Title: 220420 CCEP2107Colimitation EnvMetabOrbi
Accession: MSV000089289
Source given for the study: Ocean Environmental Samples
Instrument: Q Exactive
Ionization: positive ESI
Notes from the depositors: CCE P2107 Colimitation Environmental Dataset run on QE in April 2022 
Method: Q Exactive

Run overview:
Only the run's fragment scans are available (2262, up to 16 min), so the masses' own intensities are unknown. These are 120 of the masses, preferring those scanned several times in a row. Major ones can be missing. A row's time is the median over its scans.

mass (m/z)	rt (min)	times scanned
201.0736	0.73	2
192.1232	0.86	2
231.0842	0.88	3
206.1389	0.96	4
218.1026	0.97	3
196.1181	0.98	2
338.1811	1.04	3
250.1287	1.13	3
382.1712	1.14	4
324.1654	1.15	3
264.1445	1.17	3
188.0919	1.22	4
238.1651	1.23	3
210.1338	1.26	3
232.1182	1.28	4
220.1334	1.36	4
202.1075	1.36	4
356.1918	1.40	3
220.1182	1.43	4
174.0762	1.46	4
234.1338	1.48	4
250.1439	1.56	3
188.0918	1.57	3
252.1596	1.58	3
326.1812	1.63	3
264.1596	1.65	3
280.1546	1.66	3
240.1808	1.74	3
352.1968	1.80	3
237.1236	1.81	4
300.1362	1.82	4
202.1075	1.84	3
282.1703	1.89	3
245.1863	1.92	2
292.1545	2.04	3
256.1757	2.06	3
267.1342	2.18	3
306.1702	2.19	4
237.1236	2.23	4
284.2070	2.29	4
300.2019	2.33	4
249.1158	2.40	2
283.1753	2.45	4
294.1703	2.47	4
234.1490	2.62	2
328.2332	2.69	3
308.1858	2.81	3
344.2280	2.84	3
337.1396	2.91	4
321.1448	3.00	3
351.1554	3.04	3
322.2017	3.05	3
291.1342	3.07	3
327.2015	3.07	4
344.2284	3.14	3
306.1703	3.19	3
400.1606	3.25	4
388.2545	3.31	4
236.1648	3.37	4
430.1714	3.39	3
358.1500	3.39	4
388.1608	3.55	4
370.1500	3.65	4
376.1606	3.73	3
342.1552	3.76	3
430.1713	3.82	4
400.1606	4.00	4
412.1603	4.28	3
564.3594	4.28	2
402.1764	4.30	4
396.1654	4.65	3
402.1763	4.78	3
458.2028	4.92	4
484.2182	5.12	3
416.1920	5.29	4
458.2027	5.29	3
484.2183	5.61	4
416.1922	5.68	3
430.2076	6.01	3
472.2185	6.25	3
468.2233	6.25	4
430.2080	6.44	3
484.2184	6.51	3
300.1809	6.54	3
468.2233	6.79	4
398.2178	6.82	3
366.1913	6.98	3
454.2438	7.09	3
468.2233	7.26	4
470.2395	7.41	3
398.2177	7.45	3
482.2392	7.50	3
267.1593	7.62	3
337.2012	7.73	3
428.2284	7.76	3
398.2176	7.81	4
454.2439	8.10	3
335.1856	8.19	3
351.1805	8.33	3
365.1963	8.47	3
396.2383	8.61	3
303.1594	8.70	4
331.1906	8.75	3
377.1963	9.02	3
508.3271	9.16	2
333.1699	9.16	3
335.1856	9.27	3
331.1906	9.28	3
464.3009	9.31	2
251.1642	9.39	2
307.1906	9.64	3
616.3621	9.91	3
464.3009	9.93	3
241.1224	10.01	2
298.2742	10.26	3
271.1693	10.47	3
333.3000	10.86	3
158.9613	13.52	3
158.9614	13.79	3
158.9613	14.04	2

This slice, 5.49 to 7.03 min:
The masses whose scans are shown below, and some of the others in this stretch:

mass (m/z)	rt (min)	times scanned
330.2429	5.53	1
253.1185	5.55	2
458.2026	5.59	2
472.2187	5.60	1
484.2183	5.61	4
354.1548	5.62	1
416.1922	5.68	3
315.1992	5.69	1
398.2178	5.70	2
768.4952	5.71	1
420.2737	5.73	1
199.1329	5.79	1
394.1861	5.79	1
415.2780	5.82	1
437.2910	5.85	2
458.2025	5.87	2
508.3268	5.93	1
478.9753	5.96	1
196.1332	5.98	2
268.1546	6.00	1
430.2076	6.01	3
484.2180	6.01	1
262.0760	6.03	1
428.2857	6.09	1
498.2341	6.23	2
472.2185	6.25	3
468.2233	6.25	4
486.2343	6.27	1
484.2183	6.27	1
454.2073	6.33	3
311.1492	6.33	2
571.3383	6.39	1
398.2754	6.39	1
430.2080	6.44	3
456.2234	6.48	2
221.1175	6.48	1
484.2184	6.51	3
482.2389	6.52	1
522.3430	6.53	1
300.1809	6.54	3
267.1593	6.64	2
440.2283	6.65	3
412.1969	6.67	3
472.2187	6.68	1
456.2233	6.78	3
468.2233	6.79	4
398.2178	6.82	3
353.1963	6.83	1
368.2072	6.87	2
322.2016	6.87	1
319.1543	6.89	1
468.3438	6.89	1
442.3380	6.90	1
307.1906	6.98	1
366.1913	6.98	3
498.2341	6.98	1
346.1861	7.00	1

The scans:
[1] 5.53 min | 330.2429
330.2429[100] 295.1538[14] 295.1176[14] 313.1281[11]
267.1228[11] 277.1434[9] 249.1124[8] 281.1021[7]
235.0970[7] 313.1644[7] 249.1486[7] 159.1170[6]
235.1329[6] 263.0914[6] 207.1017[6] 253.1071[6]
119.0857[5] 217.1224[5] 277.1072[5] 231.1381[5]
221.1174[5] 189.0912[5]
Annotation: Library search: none. No confident formula. Small ions: 159.1170 C12H15+, 119.0857 C9H11+.

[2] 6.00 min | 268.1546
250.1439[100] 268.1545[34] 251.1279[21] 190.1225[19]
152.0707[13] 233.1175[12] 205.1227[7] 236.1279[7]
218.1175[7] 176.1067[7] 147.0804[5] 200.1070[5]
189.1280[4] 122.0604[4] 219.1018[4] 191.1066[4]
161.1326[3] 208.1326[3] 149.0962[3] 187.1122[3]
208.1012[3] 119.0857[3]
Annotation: The ion is C14H22NO4+.
Peak formulas, by exact mass: m/z 122.0604 C7H8NO+ loss of C7H14O3; m/z 147.0804 C10H11O+ loss of C4H11NO3; m/z 152.0707 C8H10NO2+ loss of C6H12O2; m/z 176.1067 C11H14NO+ loss of C3H8O3; m/z 189.1280 C13H17O+ loss of CH5NO3; m/z 190.1225 C12H16NO+ loss of C2H6O3; m/z 200.1070 C13H14NO+; m/z 205.1227 C13H17O2+ loss of CH5NO2; m/z 218.1175 C13H16NO2+; m/z 233.1175 C14H17O3+ loss of H2O + NH3; m/z 236.1279 C13H18NO3+ loss of CH4O; m/z 250.1439 C14H20NO3+ loss of H2O; m/z 251.1279 C14H19O4+ loss of NH3; m/z 268.1545 precursor

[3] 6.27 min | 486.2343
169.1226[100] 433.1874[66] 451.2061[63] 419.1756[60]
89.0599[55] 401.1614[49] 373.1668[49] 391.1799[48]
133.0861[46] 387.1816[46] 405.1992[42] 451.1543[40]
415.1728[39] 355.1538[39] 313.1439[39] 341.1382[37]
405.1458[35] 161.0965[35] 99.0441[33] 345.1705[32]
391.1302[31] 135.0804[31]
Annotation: The ion is C23H36NO10+.
Peak formulas, by exact mass: m/z 89.0599 C4H9O2+; m/z 99.0441 C5H7O2+; m/z 133.0861 C6H13O3+; m/z 135.0804 C9H11O+; m/z 161.0965 C11H13O+; m/z 169.1226 C10H17O2+; m/z 341.1382 C20H21O5+; m/z 345.1705 C20H25O5+; m/z 355.1538 C21H23O5+; m/z 387.1816 C22H27O6+; m/z 405.1992 C18H31NO9+•; m/z 433.1874 C23H29O8+ loss of 2 H2O + NH3

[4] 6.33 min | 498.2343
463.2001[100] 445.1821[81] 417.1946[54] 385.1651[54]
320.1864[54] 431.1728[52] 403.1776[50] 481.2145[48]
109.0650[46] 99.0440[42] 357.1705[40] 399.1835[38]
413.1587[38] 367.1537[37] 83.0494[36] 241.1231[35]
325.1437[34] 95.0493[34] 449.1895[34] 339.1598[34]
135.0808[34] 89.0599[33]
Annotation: The ion is C24H36NO10+.
Peak formulas, by exact mass: m/z 83.0494 C5H7O+; m/z 89.0599 C4H9O2+; m/z 95.0493 C6H7O+; m/z 99.0440 C5H7O2+; m/z 109.0650 C7H9O+; m/z 135.0808 C9H11O+; m/z 241.1231 C16H17O2+; m/z 320.1864 C18H26NO4+ loss of C6H10O6; m/z 339.1598 C21H23O4+; m/z 357.1705 C21H25O5+; m/z 367.1537 C22H23O5+; m/z 385.1651 C22H25O6+; m/z 413.1587 C23H25O7+

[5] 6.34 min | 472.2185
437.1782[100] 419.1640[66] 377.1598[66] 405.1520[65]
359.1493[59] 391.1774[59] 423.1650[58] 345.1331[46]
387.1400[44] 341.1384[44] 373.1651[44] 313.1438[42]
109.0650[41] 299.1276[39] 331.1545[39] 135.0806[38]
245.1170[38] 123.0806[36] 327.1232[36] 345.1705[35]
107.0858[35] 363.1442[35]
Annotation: The ion is C22H34NO10+.
Peak formulas, by exact mass: m/z 107.0858 C8H11+; m/z 109.0650 C7H9O+; m/z 123.0806 C8H11O+; m/z 135.0806 C9H11O+; m/z 245.1170 C15H17O3+; m/z 313.1438 C19H21O4+; m/z 327.1232 C19H19O5+; m/z 331.1545 C19H23O5+; m/z 341.1384 C20H21O5+; m/z 345.1331 C19H21O6+; m/z 345.1705 C20H25O5+; m/z 359.1493 C20H23O6+; m/z 363.1442 C19H23O7+; m/z 373.1651 C21H25O6+; m/z 377.1598 C20H25O7+; m/z 423.1650 C21H27O9+

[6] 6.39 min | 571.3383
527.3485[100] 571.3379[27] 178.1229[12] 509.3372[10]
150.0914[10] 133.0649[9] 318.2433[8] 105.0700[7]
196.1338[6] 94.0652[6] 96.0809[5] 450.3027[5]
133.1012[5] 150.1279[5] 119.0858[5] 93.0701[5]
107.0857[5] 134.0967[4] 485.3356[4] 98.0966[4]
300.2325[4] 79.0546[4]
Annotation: Likely formula C32H46N2O7 ([M+H]+, ion C32H47N2O7+).
Peak formulas, by exact mass: m/z 93.0701 C7H9+; m/z 94.0652 C6H8N+; m/z 96.0809 C6H10N+; m/z 105.0700 C8H9+; m/z 107.0857 C8H11+; m/z 119.0858 C9H11+; m/z 133.0649 C9H9O+; m/z 133.1012 C10H13+; m/z 134.0967 C9H12N+; m/z 150.0914 C9H12NO+; m/z 150.1279 C10H16N+; m/z 178.1229 C11H16NO+; m/z 196.1338 C11H18NO2+; m/z 318.2433 C20H32NO2+; m/z 509.3372 C31H45N2O4+ loss of CH2O3; m/z 527.3485 C31H47N2O5+ loss of CO2; m/z 571.3379 precursor

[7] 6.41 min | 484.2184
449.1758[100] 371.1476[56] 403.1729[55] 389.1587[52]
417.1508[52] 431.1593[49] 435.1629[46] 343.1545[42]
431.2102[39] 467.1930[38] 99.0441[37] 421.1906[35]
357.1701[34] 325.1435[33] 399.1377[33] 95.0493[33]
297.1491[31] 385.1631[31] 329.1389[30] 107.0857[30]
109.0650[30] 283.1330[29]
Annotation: Likely formula C23H30O10 ([M+NH4]+, ion C23H34NO10+).

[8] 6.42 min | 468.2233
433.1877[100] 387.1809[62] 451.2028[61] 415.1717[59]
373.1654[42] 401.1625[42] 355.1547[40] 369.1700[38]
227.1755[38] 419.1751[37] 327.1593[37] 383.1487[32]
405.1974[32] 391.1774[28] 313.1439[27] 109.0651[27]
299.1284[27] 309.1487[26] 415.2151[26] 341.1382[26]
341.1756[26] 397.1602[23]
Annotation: Likely formula C23H30O9 ([M+NH4]+, ion C23H34NO9+).
Peak formulas, by exact mass: m/z 109.0651 C7H9O+; m/z 309.1487 C20H21O3+; m/z 327.1593 C20H23O4+; m/z 341.1382 C20H21O5+; m/z 341.1756 C21H25O4+; m/z 355.1547 C21H23O5+; m/z 369.1700 C22H25O5+; m/z 373.1654 C21H25O6+; m/z 383.1487 C22H23O6+; m/z 387.1809 C22H27O6+

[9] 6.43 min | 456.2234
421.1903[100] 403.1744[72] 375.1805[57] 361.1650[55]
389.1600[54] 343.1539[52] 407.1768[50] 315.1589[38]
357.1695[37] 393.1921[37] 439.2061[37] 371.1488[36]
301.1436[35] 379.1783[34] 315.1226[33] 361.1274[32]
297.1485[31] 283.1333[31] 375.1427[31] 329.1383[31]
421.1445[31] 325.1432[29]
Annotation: Likely formula C22H30O9 ([M+NH4]+, ion C22H34NO9+).
Peak formulas, by exact mass: m/z 297.1485 C19H21O3+; m/z 315.1589 C19H23O4+; m/z 325.1432 C20H21O4+; m/z 329.1383 C19H21O5+; m/z 343.1539 C20H23O5+; m/z 357.1695 C21H25O5+; m/z 361.1650 C20H25O6+; m/z 371.1488 C21H23O6+; m/z 375.1805 C21H27O6+; m/z 389.1600 C21H25O7+; m/z 393.1921 C21H29O7+ loss of CH5NO2; m/z 403.1744 C22H27O7+ loss of 2 H2O + NH3

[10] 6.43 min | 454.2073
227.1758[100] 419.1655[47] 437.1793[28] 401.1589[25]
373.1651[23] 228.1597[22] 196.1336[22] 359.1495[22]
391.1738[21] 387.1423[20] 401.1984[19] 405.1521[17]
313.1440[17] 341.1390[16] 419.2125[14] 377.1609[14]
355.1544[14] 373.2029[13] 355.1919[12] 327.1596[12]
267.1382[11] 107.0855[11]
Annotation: The ion is C22H32NO9+.

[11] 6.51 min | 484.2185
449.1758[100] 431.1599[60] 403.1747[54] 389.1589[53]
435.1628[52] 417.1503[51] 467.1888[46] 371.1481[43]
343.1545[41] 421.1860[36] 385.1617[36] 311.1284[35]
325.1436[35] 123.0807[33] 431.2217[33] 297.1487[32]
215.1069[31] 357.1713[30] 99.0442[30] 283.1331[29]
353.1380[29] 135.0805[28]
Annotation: The ion is C23H34NO10+.
Peak formulas, by exact mass: m/z 99.0442 C5H7O2+; m/z 123.0807 C8H11O+; m/z 135.0805 C9H11O+; m/z 215.1069 C14H15O2+; m/z 325.1436 C20H21O4+; m/z 343.1545 C20H23O5+; m/z 353.1380 C21H21O5+; m/z 389.1589 C21H25O7+; m/z 403.1747 C22H27O7+; m/z 421.1860 C22H29O8+ loss of CH5NO2

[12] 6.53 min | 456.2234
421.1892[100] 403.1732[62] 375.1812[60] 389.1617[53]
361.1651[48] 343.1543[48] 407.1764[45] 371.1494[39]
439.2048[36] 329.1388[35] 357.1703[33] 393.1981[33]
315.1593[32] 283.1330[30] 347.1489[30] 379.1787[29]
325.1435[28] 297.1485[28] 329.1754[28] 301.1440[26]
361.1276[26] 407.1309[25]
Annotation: Likely formula C22H30O9 ([M+NH4]+, ion C22H34NO9+).
Peak formulas, by exact mass: m/z 297.1485 C19H21O3+; m/z 315.1593 C19H23O4+; m/z 325.1435 C20H21O4+; m/z 329.1388 C19H21O5+; m/z 329.1754 C20H25O4+; m/z 343.1543 C20H23O5+; m/z 347.1489 C19H23O6+; m/z 357.1703 C21H25O5+; m/z 361.1276 C19H21O7+; m/z 361.1651 C20H25O6+; m/z 371.1494 C21H23O6+; m/z 375.1812 C21H27O6+

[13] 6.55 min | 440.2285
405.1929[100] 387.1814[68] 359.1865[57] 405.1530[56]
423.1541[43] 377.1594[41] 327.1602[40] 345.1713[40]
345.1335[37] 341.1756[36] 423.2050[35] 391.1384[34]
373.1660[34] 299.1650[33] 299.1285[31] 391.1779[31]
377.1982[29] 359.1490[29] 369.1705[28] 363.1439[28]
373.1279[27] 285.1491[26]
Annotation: Likely formula C22H30O8 ([M+NH4]+, ion C22H34NO8+).
Peak formulas, by exact mass: m/z 299.1650 C19H23O3+; m/z 327.1602 C20H23O4+; m/z 341.1756 C21H25O4+; m/z 345.1335 C19H21O6+; m/z 359.1490 C20H23O6+; m/z 359.1865 C21H27O5+; m/z 363.1439 C19H23O7+; m/z 369.1705 C22H25O5+; m/z 373.1660 C21H25O6+; m/z 377.1594 C20H25O7+; m/z 387.1814 C22H27O6+ loss of 2 H2O + NH3

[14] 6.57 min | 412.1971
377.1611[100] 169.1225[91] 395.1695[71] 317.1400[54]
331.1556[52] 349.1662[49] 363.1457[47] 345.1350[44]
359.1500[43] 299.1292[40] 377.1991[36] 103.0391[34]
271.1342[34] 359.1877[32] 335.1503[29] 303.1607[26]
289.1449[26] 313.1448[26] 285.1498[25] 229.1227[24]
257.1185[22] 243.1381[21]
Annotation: Likely formula C20H26O8 ([M+NH4]+, ion C20H30NO8+).

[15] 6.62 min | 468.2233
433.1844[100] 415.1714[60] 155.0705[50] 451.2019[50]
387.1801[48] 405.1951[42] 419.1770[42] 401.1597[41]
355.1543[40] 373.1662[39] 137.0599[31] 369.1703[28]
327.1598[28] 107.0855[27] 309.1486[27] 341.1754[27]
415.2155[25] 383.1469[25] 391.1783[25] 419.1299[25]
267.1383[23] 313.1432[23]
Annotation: Likely formula C23H30O9 ([M+NH4]+, ion C23H34NO9+).
Peak formulas, by exact mass: m/z 107.0855 C8H11+; m/z 137.0599 C8H9O2+; m/z 155.0705 C8H11O3+; m/z 309.1486 C20H21O3+; m/z 327.1598 C20H23O4+; m/z 341.1754 C21H25O4+; m/z 355.1543 C21H23O5+; m/z 369.1703 C22H25O5+; m/z 387.1801 C22H27O6+; m/z 401.1597 C22H25O7+

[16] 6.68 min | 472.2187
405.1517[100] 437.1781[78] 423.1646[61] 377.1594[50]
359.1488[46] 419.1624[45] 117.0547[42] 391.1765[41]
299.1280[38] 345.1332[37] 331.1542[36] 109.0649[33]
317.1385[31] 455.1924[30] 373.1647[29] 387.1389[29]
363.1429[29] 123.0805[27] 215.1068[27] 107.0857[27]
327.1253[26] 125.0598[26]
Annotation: Likely formula C22H30O10 ([M+NH4]+, ion C22H34NO10+).
Peak formulas, by exact mass: m/z 107.0857 C8H11+; m/z 109.0649 C7H9O+; m/z 117.0547 C5H9O3+; m/z 123.0805 C8H11O+; m/z 125.0598 C7H9O2+; m/z 215.1068 C14H15O2+; m/z 331.1542 C19H23O5+; m/z 345.1332 C19H21O6+; m/z 359.1488 C20H23O6+; m/z 373.1647 C21H25O6+; m/z 377.1594 C20H25O7+; m/z 391.1765 C21H27O7+; m/z 423.1646 C21H27O9+; m/z 455.1924 C22H31O10+ loss of NH3

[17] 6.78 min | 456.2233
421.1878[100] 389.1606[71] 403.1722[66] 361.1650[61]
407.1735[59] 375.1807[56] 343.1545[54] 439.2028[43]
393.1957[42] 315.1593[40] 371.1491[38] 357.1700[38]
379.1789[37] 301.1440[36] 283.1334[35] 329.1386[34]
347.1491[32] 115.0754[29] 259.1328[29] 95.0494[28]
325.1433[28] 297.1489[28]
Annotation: Likely formula C22H30O9 ([M+NH4]+, ion C22H34NO9+).
Peak formulas, by exact mass: m/z 95.0494 C6H7O+; m/z 115.0754 C6H11O2+; m/z 259.1328 C16H19O3+ loss of C6H15NO6; m/z 297.1489 C19H21O3+; m/z 315.1593 C19H23O4+; m/z 325.1433 C20H21O4+; m/z 329.1386 C19H21O5+; m/z 343.1545 C20H23O5+; m/z 347.1491 C19H23O6+; m/z 357.1700 C21H25O5+; m/z 361.1650 C20H25O6+; m/z 371.1491 C21H23O6+; m/z 375.1807 C21H27O6+; m/z 389.1606 C21H25O7+

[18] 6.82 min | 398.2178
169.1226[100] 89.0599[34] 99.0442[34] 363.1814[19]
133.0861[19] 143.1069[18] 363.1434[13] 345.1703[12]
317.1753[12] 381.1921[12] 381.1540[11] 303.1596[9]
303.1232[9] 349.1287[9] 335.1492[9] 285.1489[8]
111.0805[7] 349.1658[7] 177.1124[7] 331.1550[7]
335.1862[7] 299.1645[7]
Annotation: Likely formula C20H28O7 ([M+NH4]+, ion C20H32NO7+).
Peak formulas, by exact mass: m/z 89.0599 C4H9O2+; m/z 99.0442 C5H7O2+; m/z 111.0805 C7H11O+; m/z 133.0861 C6H13O3+; m/z 143.1069 C8H15O2+; m/z 169.1226 C10H17O2+; m/z 177.1124 C8H17O4+; m/z 285.1489 C18H21O3+; m/z 299.1645 C19H23O3+; m/z 303.1232 C17H19O5+; m/z 303.1596 C18H23O4+; m/z 317.1753 C19H25O4+; m/z 331.1550 C19H23O5+; m/z 335.1492 C18H23O6+; m/z 335.1862 C19H27O5+ loss of CH5NO2; m/z 345.1703 C20H25O5+ loss of 2 H2O + NH3; m/z 349.1658 C19H25O6+; m/z 363.1814 C20H27O6+ loss of H2O + NH3; m/z 381.1921 C20H29O7+ loss of NH3

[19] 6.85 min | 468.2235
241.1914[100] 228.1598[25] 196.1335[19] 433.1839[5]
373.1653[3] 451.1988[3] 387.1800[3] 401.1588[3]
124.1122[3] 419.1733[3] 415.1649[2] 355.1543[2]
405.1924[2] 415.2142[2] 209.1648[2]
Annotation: The ion is C23H34NO9+.

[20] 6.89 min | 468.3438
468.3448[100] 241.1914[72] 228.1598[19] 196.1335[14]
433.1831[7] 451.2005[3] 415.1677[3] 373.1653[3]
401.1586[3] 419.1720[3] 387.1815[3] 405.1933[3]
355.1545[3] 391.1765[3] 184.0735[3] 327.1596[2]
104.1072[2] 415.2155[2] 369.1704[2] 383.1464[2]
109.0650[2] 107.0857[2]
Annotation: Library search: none. Ranked ion formulas (unconfirmed): C25H46N3O5+ 0.17.

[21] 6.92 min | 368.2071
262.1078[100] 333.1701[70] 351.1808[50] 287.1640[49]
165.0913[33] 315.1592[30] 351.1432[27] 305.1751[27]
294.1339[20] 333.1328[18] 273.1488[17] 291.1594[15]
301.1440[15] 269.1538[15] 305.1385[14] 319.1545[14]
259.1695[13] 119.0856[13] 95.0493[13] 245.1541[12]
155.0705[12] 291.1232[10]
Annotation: Likely formula C19H26O6 ([M+NH4]+, ion C19H30NO6+).
Peak formulas, by exact mass: m/z 95.0493 C6H7O+; m/z 119.0856 C9H11+; m/z 155.0705 C8H11O3+; m/z 165.0913 C10H13O2+; m/z 245.1541 C16H21O2+ loss of C3H9NO4; m/z 259.1695 C17H23O2+ loss of C2H7NO4; m/z 269.1538 C18H21O2+; m/z 273.1488 C17H21O3+; m/z 287.1640 C18H23O3+; m/z 291.1232 C16H19O5+; m/z 291.1594 C17H23O4+ loss of C2H7NO2; m/z 294.1339 C15H20NO5+ loss of C4H10O; m/z 301.1440 C18H21O4+; m/z 305.1385 C17H21O5+; m/z 305.1751 C18H25O4+ loss of CH5NO2; m/z 315.1592 C19H23O4+ loss of 2 H2O + NH3; m/z 319.1545 C18H23O5+; m/z 333.1701 C19H25O5+ loss of H2O + NH3; m/z 351.1808 C19H27O6+ loss of NH3

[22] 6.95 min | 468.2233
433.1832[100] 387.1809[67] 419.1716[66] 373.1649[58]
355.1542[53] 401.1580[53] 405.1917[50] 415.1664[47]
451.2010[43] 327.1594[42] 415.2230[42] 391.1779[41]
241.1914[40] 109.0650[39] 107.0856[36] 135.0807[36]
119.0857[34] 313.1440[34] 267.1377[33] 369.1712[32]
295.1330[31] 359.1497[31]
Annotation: Likely formula C23H30O9 ([M+NH4]+, ion C23H34NO9+).
Peak formulas, by exact mass: m/z 107.0856 C8H11+; m/z 109.0650 C7H9O+; m/z 119.0857 C9H11+; m/z 135.0807 C9H11O+; m/z 327.1594 C20H23O4+; m/z 355.1542 C21H23O5+; m/z 359.1497 C20H23O6+; m/z 373.1649 C21H25O6+; m/z 387.1809 C22H27O6+; m/z 405.1917 C22H29O7+ loss of CH5NO2; m/z 419.1716 C22H27O8+

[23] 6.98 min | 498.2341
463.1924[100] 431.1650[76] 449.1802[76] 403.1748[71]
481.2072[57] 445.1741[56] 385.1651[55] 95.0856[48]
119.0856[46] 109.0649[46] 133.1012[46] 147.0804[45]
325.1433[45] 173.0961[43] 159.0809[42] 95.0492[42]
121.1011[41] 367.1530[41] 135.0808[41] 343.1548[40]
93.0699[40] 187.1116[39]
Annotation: Likely formula C24H32O10 ([M+NH4]+, ion C24H36NO10+).
Peak formulas, by exact mass: m/z 93.0699 C7H9+; m/z 95.0492 C6H7O+; m/z 95.0856 C7H11+; m/z 109.0649 C7H9O+; m/z 119.0856 C9H11+; m/z 121.1011 C9H13+; m/z 133.1012 C10H13+; m/z 135.0808 C9H11O+; m/z 147.0804 C10H11O+; m/z 159.0809 C11H11O+; m/z 173.0961 C12H13O+; m/z 187.1116 C13H15O+; m/z 385.1651 C22H25O6+; m/z 403.1748 C22H27O7+; m/z 449.1802 C23H29O9+; m/z 481.2072 C24H33O10+ loss of NH3

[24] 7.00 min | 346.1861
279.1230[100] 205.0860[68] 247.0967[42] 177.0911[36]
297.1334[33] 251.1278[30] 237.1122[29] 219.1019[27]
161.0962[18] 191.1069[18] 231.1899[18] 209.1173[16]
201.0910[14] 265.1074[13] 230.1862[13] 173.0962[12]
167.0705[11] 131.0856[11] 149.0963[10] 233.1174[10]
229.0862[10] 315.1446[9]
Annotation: Likely formula C16H24O7 ([M+NH4]+, ion C16H28NO7+).
Peak formulas, by exact mass: m/z 131.0856 C10H11+; m/z 149.0963 C10H13O+ loss of C6H15NO6; m/z 161.0962 C11H13O+; m/z 167.0705 C9H11O3+ loss of C7H17NO4; m/z 173.0962 C12H13O+; m/z 177.0911 C11H13O2+; m/z 201.0910 C13H13O2+; m/z 209.1173 C12H17O3+ loss of C4H11NO4; m/z 219.1019 C13H15O3+; m/z 229.0862 C14H13O3+; m/z 233.1174 C14H17O3+; m/z 237.1122 C13H17O4+; m/z 247.0967 C14H15O4+; m/z 251.1278 C14H19O4+; m/z 265.1074 C14H17O5+; m/z 279.1230 C15H19O5+; m/z 297.1334 C15H21O6+; m/z 315.1446 C15H23O7+ loss of CH5N

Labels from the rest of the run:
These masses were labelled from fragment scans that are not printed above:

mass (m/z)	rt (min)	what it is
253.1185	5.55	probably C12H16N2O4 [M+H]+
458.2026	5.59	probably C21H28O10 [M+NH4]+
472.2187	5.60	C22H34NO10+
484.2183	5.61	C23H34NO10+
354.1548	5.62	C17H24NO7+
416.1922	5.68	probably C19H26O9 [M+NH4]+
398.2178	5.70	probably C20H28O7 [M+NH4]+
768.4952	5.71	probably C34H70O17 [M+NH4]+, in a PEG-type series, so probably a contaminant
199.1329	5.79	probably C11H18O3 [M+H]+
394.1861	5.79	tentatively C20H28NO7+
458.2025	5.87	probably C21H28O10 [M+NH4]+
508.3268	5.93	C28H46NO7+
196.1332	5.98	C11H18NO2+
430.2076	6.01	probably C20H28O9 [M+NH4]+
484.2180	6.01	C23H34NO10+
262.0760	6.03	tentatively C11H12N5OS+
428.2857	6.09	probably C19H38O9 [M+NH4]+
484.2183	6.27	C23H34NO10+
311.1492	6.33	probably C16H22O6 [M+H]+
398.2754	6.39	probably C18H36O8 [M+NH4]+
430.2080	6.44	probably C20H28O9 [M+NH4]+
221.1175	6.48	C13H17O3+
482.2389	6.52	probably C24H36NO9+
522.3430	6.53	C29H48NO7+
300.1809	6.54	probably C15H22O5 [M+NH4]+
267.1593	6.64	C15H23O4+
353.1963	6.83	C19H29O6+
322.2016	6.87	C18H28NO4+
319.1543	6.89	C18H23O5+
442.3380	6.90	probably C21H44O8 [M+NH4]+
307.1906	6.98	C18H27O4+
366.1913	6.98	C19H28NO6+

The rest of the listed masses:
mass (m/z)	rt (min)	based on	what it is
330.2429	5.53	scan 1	unlabelled
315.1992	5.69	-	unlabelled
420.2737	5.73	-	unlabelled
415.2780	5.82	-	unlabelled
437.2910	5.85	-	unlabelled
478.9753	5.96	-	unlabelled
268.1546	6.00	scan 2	C14H22NO4+
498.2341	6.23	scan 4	C24H36NO10+
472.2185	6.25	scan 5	C22H34NO10+
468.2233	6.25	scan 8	probably C23H30O9 [M+NH4]+
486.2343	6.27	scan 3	C23H36NO10+
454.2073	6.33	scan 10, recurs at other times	probably C22H32NO9+ (perhaps background, or a peak's tail)
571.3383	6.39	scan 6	probably C32H46N2O7 [M+H]+
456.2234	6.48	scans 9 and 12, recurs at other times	probably C22H30O9 [M+NH4]+ (perhaps background, or a peak's tail)
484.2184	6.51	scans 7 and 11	probably C23H30O10 [M+NH4]+
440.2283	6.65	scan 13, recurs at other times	probably C22H30O8 [M+NH4]+ (perhaps background, or a peak's tail)
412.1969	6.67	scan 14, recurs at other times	probably C20H26O8 [M+NH4]+ (perhaps background, or a peak's tail)
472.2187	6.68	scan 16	probably C22H30O10 [M+NH4]+
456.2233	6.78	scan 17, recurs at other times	probably C22H30O9 [M+NH4]+ (perhaps background, or a peak's tail)
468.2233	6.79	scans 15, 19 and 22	probably C23H30O9 [M+NH4]+
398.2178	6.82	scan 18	probably C20H28O7 [M+NH4]+
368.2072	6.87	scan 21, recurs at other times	probably C19H26O6 [M+NH4]+ (perhaps background, or a peak's tail)
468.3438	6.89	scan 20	unlabelled
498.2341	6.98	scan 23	probably C24H32O10 [M+NH4]+
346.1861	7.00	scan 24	probably C16H24O7 [M+NH4]+